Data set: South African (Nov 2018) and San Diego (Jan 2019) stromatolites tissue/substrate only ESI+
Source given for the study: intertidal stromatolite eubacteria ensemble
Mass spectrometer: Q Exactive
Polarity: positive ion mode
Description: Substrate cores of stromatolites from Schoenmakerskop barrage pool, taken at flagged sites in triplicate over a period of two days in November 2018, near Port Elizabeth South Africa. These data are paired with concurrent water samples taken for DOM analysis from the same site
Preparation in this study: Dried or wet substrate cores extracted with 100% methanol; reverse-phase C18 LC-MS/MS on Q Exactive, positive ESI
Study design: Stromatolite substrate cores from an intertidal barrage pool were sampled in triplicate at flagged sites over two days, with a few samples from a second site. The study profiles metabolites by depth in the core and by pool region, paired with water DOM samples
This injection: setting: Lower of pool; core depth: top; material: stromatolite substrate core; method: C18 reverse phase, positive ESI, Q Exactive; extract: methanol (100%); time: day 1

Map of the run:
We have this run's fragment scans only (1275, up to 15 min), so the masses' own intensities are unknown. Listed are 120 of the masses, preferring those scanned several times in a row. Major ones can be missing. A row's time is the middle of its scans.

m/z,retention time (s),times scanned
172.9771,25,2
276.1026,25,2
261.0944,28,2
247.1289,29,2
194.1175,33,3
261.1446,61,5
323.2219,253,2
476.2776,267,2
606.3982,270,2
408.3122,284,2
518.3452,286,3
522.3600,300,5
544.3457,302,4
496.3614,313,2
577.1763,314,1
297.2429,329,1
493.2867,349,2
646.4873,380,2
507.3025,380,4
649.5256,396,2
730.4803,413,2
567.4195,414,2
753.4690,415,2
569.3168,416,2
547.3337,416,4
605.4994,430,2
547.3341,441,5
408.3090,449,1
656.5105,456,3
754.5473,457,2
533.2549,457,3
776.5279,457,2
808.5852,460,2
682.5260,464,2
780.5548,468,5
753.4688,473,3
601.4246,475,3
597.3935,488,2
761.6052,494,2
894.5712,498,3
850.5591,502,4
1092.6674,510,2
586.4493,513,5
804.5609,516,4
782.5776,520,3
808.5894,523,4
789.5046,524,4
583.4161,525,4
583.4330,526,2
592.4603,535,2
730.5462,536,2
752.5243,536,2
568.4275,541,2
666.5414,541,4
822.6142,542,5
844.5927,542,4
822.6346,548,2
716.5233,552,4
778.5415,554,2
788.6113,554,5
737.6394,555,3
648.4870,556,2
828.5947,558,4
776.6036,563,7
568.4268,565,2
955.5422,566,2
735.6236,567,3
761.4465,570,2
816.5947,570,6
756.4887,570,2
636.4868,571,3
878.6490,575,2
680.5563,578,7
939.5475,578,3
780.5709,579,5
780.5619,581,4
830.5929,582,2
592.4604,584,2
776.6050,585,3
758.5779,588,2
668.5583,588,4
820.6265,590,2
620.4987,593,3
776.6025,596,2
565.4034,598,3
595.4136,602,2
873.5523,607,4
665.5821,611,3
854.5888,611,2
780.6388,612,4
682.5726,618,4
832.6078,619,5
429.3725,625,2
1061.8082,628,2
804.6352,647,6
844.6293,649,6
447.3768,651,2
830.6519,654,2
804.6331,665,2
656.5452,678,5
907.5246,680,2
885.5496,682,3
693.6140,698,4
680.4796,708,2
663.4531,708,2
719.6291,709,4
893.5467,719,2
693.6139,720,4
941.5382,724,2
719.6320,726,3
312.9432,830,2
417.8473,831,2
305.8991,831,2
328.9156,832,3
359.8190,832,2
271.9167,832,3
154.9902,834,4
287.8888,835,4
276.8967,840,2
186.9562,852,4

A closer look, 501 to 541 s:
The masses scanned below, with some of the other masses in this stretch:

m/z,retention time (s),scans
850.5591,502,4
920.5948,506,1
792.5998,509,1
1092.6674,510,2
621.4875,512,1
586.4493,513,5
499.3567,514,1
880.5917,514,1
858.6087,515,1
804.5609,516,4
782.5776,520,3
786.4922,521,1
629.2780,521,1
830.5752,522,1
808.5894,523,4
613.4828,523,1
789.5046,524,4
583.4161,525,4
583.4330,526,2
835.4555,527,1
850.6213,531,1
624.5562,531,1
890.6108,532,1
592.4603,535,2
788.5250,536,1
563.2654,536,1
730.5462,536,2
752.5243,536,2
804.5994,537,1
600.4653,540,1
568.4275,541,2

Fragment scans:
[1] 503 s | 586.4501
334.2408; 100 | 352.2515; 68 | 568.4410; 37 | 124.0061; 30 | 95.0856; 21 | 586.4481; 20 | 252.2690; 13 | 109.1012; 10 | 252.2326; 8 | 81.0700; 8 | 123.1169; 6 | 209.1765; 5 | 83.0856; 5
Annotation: C33H64NO5S+; most likely C33H63NO5S as [M+H]+. No structure assigned. (p = 0.74). Class: Fatty Acyls.
Peaks: 81.0700 C6H9+; 83.0856 C6H11+; 95.0856 C7H11+; 109.1012 C8H13+; 123.1169 C9H15+; 124.0061 C2H6NO3S+; 252.2326 C16H30NO+; 252.2690 C17H34N+; 334.2408 C17H36NO3S+; 352.2515 C17H38NO4S+; 568.4410 C33H62NO4S+ loss of H2O; 586.4481 precursor

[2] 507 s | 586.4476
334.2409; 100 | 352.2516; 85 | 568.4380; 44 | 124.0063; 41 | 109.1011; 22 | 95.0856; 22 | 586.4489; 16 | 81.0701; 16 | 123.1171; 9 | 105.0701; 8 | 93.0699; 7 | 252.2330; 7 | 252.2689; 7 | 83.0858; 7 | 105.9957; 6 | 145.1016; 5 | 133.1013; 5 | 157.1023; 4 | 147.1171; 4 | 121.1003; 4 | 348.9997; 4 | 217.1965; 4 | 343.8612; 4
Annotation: C33H64NO5S+; most likely C33H63NO5S as [M+H]+. No structure assigned. (p = 0.74). Class: Fatty Acyls.
Peaks: 81.0701 C6H9+; 83.0858 C6H11+; 93.0699 C7H9+; 95.0856 C7H11+; 105.0701 C8H9+; 105.9957 C2H4NO2S+; 109.1011 C8H13+; 121.1003 C9H13+; 123.1171 C9H15+; 124.0063 C2H6NO3S+; 133.1013 C10H13+; 145.1016 C11H13+; 147.1171 C11H15+; 252.2330 C16H30NO+; 252.2689 C17H34N+; 334.2409 C17H36NO3S+; 352.2516 C17H38NO4S+; 568.4380 C33H62NO4S+ loss of H2O; 586.4489 precursor

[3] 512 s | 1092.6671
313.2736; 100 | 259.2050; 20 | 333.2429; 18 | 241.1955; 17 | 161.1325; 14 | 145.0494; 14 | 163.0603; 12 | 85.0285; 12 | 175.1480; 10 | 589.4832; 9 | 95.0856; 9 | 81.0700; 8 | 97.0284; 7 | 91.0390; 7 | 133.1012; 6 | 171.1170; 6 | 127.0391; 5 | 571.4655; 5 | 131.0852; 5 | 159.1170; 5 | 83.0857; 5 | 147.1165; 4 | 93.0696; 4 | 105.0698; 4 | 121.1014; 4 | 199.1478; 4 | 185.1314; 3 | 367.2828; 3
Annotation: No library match. No formula scored well. By mass alone: 171.1170 C13H15+, 161.1325 C12H17+, 133.1012 C10H13+, 127.0391 C6H7O3+, 95.0856 C7H11+, 91.0390 C3H7O3+, 85.0285 C4H5O2+, 81.0700 C6H9+.

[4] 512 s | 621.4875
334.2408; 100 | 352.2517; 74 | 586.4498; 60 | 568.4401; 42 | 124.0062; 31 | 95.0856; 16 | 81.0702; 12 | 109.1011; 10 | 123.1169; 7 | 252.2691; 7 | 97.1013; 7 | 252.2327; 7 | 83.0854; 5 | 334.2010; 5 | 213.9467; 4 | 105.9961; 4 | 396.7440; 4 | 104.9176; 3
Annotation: [M+NH4]+ of C33H65NO6S; a weak lead is CCCCCCCCC=CCCCCC(O)C(=O)NC(CS(=O)(=O)O)C(O)CCCCCCCCCCCCCC or something close to it. (p = 0.59).
Peaks: 81.0702 C6H9+; 83.0854 C6H11+; 95.0856 C7H11+; 97.1013 C7H13+; 109.1011 C8H13+; 123.1169 C9H15+; 124.0062 C2H6NO3S+; 252.2327 C16H30NO+; 252.2691 C17H34N+; 334.2408 C17H36NO3S+; 352.2517 C17H38NO4S+; 568.4401 C33H62NO4S+ loss of 2 H2O + NH3; 586.4498 C33H64NO5S+ loss of H2O + NH3

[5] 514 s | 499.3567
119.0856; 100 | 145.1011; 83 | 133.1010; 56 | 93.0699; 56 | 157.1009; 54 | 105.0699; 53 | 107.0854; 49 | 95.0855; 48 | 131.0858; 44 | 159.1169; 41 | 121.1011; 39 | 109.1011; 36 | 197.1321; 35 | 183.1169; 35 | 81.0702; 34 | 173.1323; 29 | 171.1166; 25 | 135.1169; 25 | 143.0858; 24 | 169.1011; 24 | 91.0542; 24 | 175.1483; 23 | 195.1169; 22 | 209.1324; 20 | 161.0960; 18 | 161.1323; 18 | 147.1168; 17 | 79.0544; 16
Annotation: C35H47O2+ fits the precursor's mass; [M+H]+ of C35H46O2. Structure not assigned.
Peaks: 79.0544 C6H7+; 81.0702 C6H9+; 91.0542 C7H7+; 93.0699 C7H9+; 95.0855 C7H11+; 105.0699 C8H9+; 107.0854 C8H11+; 109.1011 C8H13+; 119.0856 C9H11+; 121.1011 C9H13+; 131.0858 C10H11+; 133.1010 C10H13+; 135.1169 C10H15+; 143.0858 C11H11+; 145.1011 C11H13+; 147.1168 C11H15+; 157.1009 C12H13+; 159.1169 C12H15+; 161.0960 C11H13O+; 161.1323 C12H17+; 169.1011 C13H13+; 171.1166 C13H15+; 173.1323 C13H17+; 175.1483 C13H19+; 183.1169 C14H15+; 195.1169 C15H15+; 197.1321 C15H17+; 209.1324 C16H17+

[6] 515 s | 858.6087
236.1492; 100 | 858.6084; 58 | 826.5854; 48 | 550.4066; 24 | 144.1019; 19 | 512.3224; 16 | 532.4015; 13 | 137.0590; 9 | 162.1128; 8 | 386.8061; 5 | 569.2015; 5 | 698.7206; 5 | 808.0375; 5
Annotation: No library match. No formula scored well. Mass differences fit CH4O to 826.5854. By mass alone: 162.1128 C7H16NO3+.

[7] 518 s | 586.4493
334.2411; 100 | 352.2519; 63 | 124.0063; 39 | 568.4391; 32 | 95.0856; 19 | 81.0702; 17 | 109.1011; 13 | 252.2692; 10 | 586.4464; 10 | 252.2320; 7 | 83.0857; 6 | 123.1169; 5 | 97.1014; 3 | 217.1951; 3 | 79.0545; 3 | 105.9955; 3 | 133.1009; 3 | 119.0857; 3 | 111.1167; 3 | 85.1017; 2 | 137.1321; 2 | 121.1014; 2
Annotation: Elutes with scan 4, and together they fit one molecule, C33H65NO6S, as [M+NH4]+ there and [M+H-H2O]+ here. That would make the ion C33H64NO5S+.
Peaks: 81.0702 C6H9+; 83.0857 C6H11+; 95.0856 C7H11+; 109.1011 C8H13+; 123.1169 C9H15+; 124.0063 C2H6NO3S+; 252.2320 C16H30NO+; 252.2692 C17H34N+; 334.2411 C17H36NO3S+; 352.2519 C17H38NO4S+; 568.4391 C33H62NO4S+ loss of H2O; 586.4464 precursor

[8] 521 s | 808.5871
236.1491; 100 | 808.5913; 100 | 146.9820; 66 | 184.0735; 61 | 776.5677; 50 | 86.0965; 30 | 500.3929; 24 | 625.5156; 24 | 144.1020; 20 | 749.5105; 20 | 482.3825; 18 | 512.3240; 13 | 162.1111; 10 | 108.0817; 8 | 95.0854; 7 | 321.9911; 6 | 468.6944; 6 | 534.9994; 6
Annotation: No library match. No formula scored well. Mass differences fit C3H9N to 749.5105. By mass alone: 144.1020 C7H14NO2+, 95.0854 C7H11+, 86.0965 C5H12N+.

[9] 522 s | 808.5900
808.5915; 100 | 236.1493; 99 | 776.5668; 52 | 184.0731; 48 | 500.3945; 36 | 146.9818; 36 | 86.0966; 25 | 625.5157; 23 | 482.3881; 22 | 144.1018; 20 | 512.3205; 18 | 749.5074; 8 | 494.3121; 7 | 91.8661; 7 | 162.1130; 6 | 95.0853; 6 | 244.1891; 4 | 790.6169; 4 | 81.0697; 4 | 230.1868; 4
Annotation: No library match. No formula scored well. Mass differences fit CH4O to 776.5668. By mass alone: 162.1130 C7H16NO3+, 95.0853 C7H11+, 86.0966 C5H12N+.

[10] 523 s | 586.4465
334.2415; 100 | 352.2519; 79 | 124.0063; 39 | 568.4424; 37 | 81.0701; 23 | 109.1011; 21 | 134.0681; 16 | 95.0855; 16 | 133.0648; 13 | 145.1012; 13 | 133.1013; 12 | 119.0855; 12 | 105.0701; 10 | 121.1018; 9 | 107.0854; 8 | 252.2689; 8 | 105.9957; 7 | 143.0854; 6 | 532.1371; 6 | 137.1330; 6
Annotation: Appears at about the same time as scan 4, and the two masses fit one molecule, C33H65NO6S, as [M+NH4]+ there and [M+H-H2O]+ here. The ion is then C33H64NO5S+.
Peaks: 81.0701 C6H9+; 95.0855 C7H11+; 105.0701 C8H9+; 105.9957 C2H4NO2S+; 107.0854 C8H11+; 109.1011 C8H13+; 119.0855 C9H11+; 121.1018 C9H13+; 124.0063 C2H6NO3S+; 133.0648 C9H9O+; 133.1013 C10H13+; 137.1330 C10H17+; 143.0854 C11H11+; 145.1012 C11H13+; 252.2689 C17H34N+; 334.2415 C17H36NO3S+; 352.2519 C17H38NO4S+; 568.4424 C33H62NO4S+ loss of H2O

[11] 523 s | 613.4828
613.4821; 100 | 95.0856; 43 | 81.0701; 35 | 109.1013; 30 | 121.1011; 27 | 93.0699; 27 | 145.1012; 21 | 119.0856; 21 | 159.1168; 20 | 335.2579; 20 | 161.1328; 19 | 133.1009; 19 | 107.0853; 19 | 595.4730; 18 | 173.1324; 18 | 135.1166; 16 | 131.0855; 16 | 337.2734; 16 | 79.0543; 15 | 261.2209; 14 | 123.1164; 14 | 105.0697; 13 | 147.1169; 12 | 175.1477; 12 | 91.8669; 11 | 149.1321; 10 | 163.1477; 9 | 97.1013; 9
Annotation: The ion is C39H65O5+. (p = 1.00). Class: Glycerolipids.
Peaks: 79.0543 C6H7+; 81.0701 C6H9+; 93.0699 C7H9+; 95.0856 C7H11+; 97.1013 C7H13+; 105.0697 C8H9+; 107.0853 C8H11+; 109.1013 C8H13+; 119.0856 C9H11+; 121.1011 C9H13+; 123.1164 C9H15+; 131.0855 C10H11+; 133.1009 C10H13+; 135.1166 C10H15+; 145.1012 C11H13+; 147.1169 C11H15+; 149.1321 C11H17+; 159.1168 C12H15+; 161.1328 C12H17+; 163.1477 C12H19+; 173.1324 C13H17+; 175.1477 C13H19+; 261.2209 C18H29O+; 335.2579 C21H35O3+; 337.2734 C21H37O3+; 595.4730 C39H63O4+ loss of H2O; 613.4821 precursor

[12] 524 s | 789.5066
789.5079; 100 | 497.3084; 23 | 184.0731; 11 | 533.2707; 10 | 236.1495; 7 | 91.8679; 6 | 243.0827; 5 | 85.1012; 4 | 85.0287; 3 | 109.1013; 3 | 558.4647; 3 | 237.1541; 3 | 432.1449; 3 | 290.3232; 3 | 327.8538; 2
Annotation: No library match. No formula scored well. By mass alone: 109.1013 C8H13+, 85.1012 C6H13+, 85.0287 C4H5O2+.

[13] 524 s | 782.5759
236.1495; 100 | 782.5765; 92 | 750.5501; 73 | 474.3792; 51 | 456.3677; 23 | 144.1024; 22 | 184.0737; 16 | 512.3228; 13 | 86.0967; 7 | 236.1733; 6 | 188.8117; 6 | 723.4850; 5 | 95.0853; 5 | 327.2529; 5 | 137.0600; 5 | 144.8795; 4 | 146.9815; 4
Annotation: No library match. No formula scored well. Mass differences fit CH4O to 750.5501. By mass alone: 144.1024 C7H14NO2+, 95.0853 C7H11+, 86.0967 C5H12N+.

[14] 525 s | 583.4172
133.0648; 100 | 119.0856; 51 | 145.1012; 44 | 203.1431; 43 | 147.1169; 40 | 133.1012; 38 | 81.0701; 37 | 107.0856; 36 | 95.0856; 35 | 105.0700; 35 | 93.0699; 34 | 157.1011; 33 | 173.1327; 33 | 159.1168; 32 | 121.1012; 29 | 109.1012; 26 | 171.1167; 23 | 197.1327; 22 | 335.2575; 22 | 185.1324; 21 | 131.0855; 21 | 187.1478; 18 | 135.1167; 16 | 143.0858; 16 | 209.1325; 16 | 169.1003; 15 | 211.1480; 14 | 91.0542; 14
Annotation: [M+H]+ of C40H54O3; a weak lead is 4',4'-dihydroxyechinenone, CC(C=CC=C(C)C=CC1=C(C)C(=O)CCC1(C)C)=CC=CC=C(C)C=CC=C(C)C=CC1=C(C)C(O)(O)CCC1(C)C or something close to it. (p = 0.51). Class: Prenol lipids.
Possible structures for C40H54O3 [M+H]+ (probability): 0.11 4',4'-dihydroxyechinenone, CC(C=CC=C(C)C=CC1=C(C)C(=O)CCC1(C)C)=CC=CC=C(C)C=CC=C(C)C=CC1=C(C)C(O)(O)CCC1(C)C; 0.03 CC(C=CC=C(C)C=CC=C(C)C=CC(O)C(C)(C)O)=CC=CC=C(C)C=CC=C(C)C=CC1=C(C)C(=O)CCC1(C)C; 0.86 none of these
Peaks: 81.0701 C6H9+; 91.0542 C7H7+; 93.0699 C7H9+; 95.0856 C7H11+; 105.0700 C8H9+; 107.0856 C8H11+; 109.1012 C8H13+; 119.0856 C9H11+; 121.1012 C9H13+; 131.0855 C10H11+; 133.0648 C9H9O+; 133.1012 C10H13+; 135.1167 C10H15+; 143.0858 C11H11+; 145.1012 C11H13+; 147.1169 C11H15+; 157.1011 C12H13+; 159.1168 C12H15+; 169.1003 C13H13+; 171.1167 C13H15+; 173.1327 C13H17+; 185.1324 C14H17+; 187.1478 C14H19+; 197.1327 C15H17+; 203.1431 C14H19O+; 209.1325 C16H17+; 211.1480 C16H19+; 335.2575 C21H35O3+

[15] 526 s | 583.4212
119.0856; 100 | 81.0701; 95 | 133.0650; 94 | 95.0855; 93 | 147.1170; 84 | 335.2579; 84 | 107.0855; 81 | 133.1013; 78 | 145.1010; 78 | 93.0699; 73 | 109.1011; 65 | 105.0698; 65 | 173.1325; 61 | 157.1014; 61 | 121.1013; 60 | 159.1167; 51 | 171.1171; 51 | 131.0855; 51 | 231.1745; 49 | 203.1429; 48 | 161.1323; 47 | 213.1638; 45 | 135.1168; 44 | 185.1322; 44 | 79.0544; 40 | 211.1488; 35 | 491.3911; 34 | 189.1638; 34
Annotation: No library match. Formula candidates: C33H59O8+ 0.77. The first would be C33H58O8 as [M+H]+. Assuming C33H59O8+: fragment formulas: 335.2579 C21H35O3+, 231.1745 C16H23O+, 213.1638 C16H21+, 211.1488 C16H19+, 203.1429 C14H19O+, 189.1638 C14H21+, 185.1322 C14H17+, 173.1325 C13H17+, 171.1171 C13H15+, 161.1323 C12H17+, 159.1167 C12H15+, 157.1014 C12H13+, 147.1170 C11H15+, 145.1010 C11H13+, 135.1168 C10H15+, 133.1013 C10H13+, 133.0650 C9H9O+, 131.0855 C10H11+, 121.1013 C9H13+, 119.0856 C9H11+, 109.1011 C8H13+, 107.0855 C8H11+, 105.0698 C8H9+, 95.0855 C7H11+, 93.0699 C7H9+, 81.0701 C6H9+, 79.0544 C6H7+.

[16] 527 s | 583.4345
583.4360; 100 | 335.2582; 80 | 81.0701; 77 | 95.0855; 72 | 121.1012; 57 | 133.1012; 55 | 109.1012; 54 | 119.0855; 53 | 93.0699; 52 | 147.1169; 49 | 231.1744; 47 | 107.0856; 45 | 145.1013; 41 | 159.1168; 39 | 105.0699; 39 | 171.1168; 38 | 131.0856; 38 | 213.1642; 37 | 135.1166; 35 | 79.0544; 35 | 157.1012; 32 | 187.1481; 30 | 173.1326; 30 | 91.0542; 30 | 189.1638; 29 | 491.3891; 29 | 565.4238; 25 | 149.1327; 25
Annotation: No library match. Formula candidates: C37H59O5+ 0.89. Assuming C37H59O5+: peaks explained: 565.4238 C37H57O4+, 491.3891 C34H51O2+, 335.2582 C21H35O3+, 231.1744 C16H23O+, 213.1642 C16H21+, 189.1638 C14H21+, 187.1481 C14H19+, 173.1326 C13H17+, 171.1168 C13H15+, 159.1168 C12H15+, 157.1012 C12H13+, 149.1327 C11H17+, 147.1169 C11H15+, 145.1013 C11H13+, 135.1166 C10H15+, 133.1012 C10H13+, 131.0856 C10H11+, 121.1012 C9H13+, 119.0855 C9H11+, 109.1012 C8H13+, 107.0856 C8H11+, 105.0699 C8H9+, 95.0855 C7H11+, 93.0699 C7H9+, 91.0542 C7H7+, 81.0701 C6H9+, 79.0544 C6H7+. Mass differences fit H2O to 565.4238.

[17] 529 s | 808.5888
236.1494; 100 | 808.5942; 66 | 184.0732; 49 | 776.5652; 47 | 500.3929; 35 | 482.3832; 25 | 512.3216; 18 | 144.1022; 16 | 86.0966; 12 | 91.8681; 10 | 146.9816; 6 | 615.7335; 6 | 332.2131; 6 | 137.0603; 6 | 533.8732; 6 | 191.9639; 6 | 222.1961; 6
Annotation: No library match. No formula scored well. Mass differences fit CH4O to 776.5652. By mass alone: 144.1022 C7H14NO2+, 137.0603 C8H9O2+, 86.0966 C5H12N+.

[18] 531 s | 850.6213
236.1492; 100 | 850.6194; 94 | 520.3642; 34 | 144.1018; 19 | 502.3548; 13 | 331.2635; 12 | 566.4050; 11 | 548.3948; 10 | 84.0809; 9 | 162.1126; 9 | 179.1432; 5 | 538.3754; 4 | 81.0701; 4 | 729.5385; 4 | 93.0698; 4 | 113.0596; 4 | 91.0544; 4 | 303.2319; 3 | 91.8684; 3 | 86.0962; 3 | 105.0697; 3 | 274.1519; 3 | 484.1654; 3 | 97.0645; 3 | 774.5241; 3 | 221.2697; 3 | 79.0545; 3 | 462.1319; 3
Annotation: Formula only (level 4): C52H83NO8, [M+H]+.
Peaks: 81.0701 C6H9+; 84.0809 C5H10N+; 144.1018 C7H14NO2+; 162.1126 C7H16NO3+; 179.1432 C12H19O+; 236.1492 C10H22NO5+; 331.2635 C22H35O2+; 502.3548 C30H48NO5+; 520.3642 C30H50NO6+; 538.3754 C30H52NO7+; 548.3948 C32H54NO6+; 566.4050 C32H56NO7+; 850.6194 precursor

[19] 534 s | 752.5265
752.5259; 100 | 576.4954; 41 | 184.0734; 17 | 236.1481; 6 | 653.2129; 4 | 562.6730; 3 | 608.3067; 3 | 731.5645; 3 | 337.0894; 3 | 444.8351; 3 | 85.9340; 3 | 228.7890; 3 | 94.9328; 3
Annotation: Tentative composition C42H75NO8P+. A better scan would help confirm this.

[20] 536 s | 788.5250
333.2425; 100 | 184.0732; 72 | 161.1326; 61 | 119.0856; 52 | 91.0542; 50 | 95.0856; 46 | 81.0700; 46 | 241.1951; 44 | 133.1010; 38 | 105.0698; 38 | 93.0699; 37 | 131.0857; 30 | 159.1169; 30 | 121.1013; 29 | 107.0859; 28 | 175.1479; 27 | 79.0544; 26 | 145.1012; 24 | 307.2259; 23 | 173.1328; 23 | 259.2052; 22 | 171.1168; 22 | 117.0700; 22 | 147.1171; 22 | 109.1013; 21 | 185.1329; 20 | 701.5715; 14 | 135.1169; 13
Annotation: Tentative composition C45H75NO8P+. (p = 0.88). Class: Glycerophospholipids. A better scan would help confirm this.
Peaks: 79.0544 C6H7+; 81.0700 C6H9+; 91.0542 C7H7+; 93.0699 C7H9+; 95.0856 C7H11+; 105.0698 C8H9+; 107.0859 C8H11+; 109.1013 C8H13+; 117.0700 C9H9+; 119.0856 C9H11+; 121.1013 C9H13+; 131.0857 C10H11+; 133.1010 C10H13+; 135.1169 C10H15+; 145.1012 C11H13+; 147.1171 C11H15+; 159.1169 C12H15+; 161.1326 C12H17+; 171.1168 C13H15+; 173.1328 C13H17+; 175.1479 C13H19+; 184.0732 C5H15NO4P+; 185.1329 C14H17+; 241.1951 C18H25+; 259.2052 C18H27O+; 307.2259 C19H31O3+; 333.2425 C21H33O3+

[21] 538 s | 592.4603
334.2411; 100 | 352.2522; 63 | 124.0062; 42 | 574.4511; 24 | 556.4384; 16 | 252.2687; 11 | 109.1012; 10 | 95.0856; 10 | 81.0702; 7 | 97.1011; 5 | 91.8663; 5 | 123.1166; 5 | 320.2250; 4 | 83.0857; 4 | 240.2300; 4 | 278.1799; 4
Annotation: C32H66NO6S+; most likely C32H65NO6S as [M+H]+. No structure assigned. (p = 0.96). Class: Fatty Acyls.
Possible structures for C32H65NO6S [M+H]+ (probability): 0.19 CC(C)CCCCCCCCCCCC(O)C(CS(=O)(=O)O)NC(=O)C(O)CCCCCCCCCCC(C)C; 0.03 CCCCCCCCCCCCCCC(O)C(CS(=O)(=O)O)NC(=O)C(O)CCCCCCCCCCCCC; 0.78 none of these
Peaks: 81.0702 C6H9+; 83.0857 C6H11+; 95.0856 C7H11+; 97.1011 C7H13+; 109.1012 C8H13+; 123.1166 C9H15+; 124.0062 C2H6NO3S+; 252.2687 C17H34N+; 320.2250 C16H34NO3S+; 334.2411 C17H36NO3S+; 352.2522 C17H38NO4S+; 556.4384 C32H62NO4S+ loss of 2 H2O; 574.4511 C32H64NO5S+ loss of H2O

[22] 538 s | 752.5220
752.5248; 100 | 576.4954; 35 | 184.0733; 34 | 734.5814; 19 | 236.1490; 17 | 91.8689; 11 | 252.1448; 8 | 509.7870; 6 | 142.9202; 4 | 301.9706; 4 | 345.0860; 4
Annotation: Lipid: PC 34:5 (C42H74NO8P, [M+H]+).
Peaks: 184.0733 C5H15NO4P+; 236.1490 C10H22NO5+; 752.5248 precursor

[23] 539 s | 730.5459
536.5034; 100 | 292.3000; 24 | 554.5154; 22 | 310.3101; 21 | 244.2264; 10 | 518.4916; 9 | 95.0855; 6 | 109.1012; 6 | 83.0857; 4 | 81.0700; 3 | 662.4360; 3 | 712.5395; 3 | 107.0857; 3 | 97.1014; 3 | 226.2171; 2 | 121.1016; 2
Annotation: C40H76NO10+; most likely C40H75NO10 as [M+H]+. No structure assigned. (p = 0.98). Class: Sphingolipids.
Possible structures for C40H75NO10 [M+H]+ (probability): 0.45 CCCCCCC=CCCCCCCCCCC(O)C(COC1OC(C(=O)O)C(O)C(O)C1O)NC(=O)C(O)CCCCCCCCCCCC; 0.55 none of these
Peaks: 95.0855 C7H11+; 109.1012 C8H13+; 244.2264 C14H30NO2+; 292.3000 C20H38N+; 310.3101 C20H40NO+; 518.4916 C34H64NO2+; 536.5034 C34H66NO3+; 554.5154 C34H68NO4+

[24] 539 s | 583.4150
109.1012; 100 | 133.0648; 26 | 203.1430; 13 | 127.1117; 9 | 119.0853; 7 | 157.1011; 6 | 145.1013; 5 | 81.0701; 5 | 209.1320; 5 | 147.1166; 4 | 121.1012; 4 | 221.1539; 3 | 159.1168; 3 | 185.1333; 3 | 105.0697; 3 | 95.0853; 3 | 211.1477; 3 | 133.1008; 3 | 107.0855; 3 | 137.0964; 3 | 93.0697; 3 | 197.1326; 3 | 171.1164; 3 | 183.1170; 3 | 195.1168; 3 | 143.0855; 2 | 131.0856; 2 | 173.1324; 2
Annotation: The ion is C40H55O3+. (p = 1.00). Class: Prenol lipids.
Peaks: 81.0701 C6H9+; 109.1012 C8H13+; 119.0853 C9H11+; 127.1117 C8H15O+; 133.0648 C9H9O+; 145.1013 C11H13+; 157.1011 C12H13+; 203.1430 C14H19O+; 209.1320 C16H17+

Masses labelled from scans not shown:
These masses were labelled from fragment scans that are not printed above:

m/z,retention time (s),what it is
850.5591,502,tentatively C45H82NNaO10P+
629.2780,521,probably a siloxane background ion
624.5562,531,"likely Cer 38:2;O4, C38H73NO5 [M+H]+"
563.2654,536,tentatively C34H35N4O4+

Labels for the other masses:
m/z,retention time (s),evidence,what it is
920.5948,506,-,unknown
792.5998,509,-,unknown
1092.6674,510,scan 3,unknown
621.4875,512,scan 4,"tentatively CCCCCCCCC=CCCCCC(O)C(=O)NC(CS(=O)(=O)O)C(O)CCCCCCCCCCCCCC or an isomer, C33H65NO6S [M+NH4]+"
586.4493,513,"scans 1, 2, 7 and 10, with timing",probably [M+H-H2O]+ of the molecule that gives 621.4875 (C33H65NO6S)
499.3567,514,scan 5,probably C35H46O2 [M+H]+
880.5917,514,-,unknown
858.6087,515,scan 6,unknown
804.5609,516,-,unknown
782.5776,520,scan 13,unknown
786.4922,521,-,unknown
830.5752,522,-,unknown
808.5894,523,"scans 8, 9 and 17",unknown
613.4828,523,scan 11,C39H65O5+
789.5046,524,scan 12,unknown
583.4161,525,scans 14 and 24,"tentatively 4',4'-dihydroxyechinenone or an isomer, C40H54O3 [M+H]+"
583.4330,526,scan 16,unknown
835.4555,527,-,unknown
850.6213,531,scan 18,probably C52H83NO8 [M+H]+
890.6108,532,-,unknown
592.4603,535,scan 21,probably C32H65NO6S [M+H]+
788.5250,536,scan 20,tentatively C45H75NO8P+
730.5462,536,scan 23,probably C40H75NO10 [M+H]+
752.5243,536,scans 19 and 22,"PC 34:5, C42H74NO8P [M+H]+"
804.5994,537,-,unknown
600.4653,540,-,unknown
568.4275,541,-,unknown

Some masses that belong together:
- At 512 s, 2 masses probably come from one molecule, tentatively CCCCCCCCC=CCCCCC(O)C(=O)NC(CS(=O)(=O)O)C(O)CCCCCCCCCCCCCC or an isomer (C33H65NO6S): 621.4875 [M+NH4]+ and 586.4493 [M+H-H2O]+.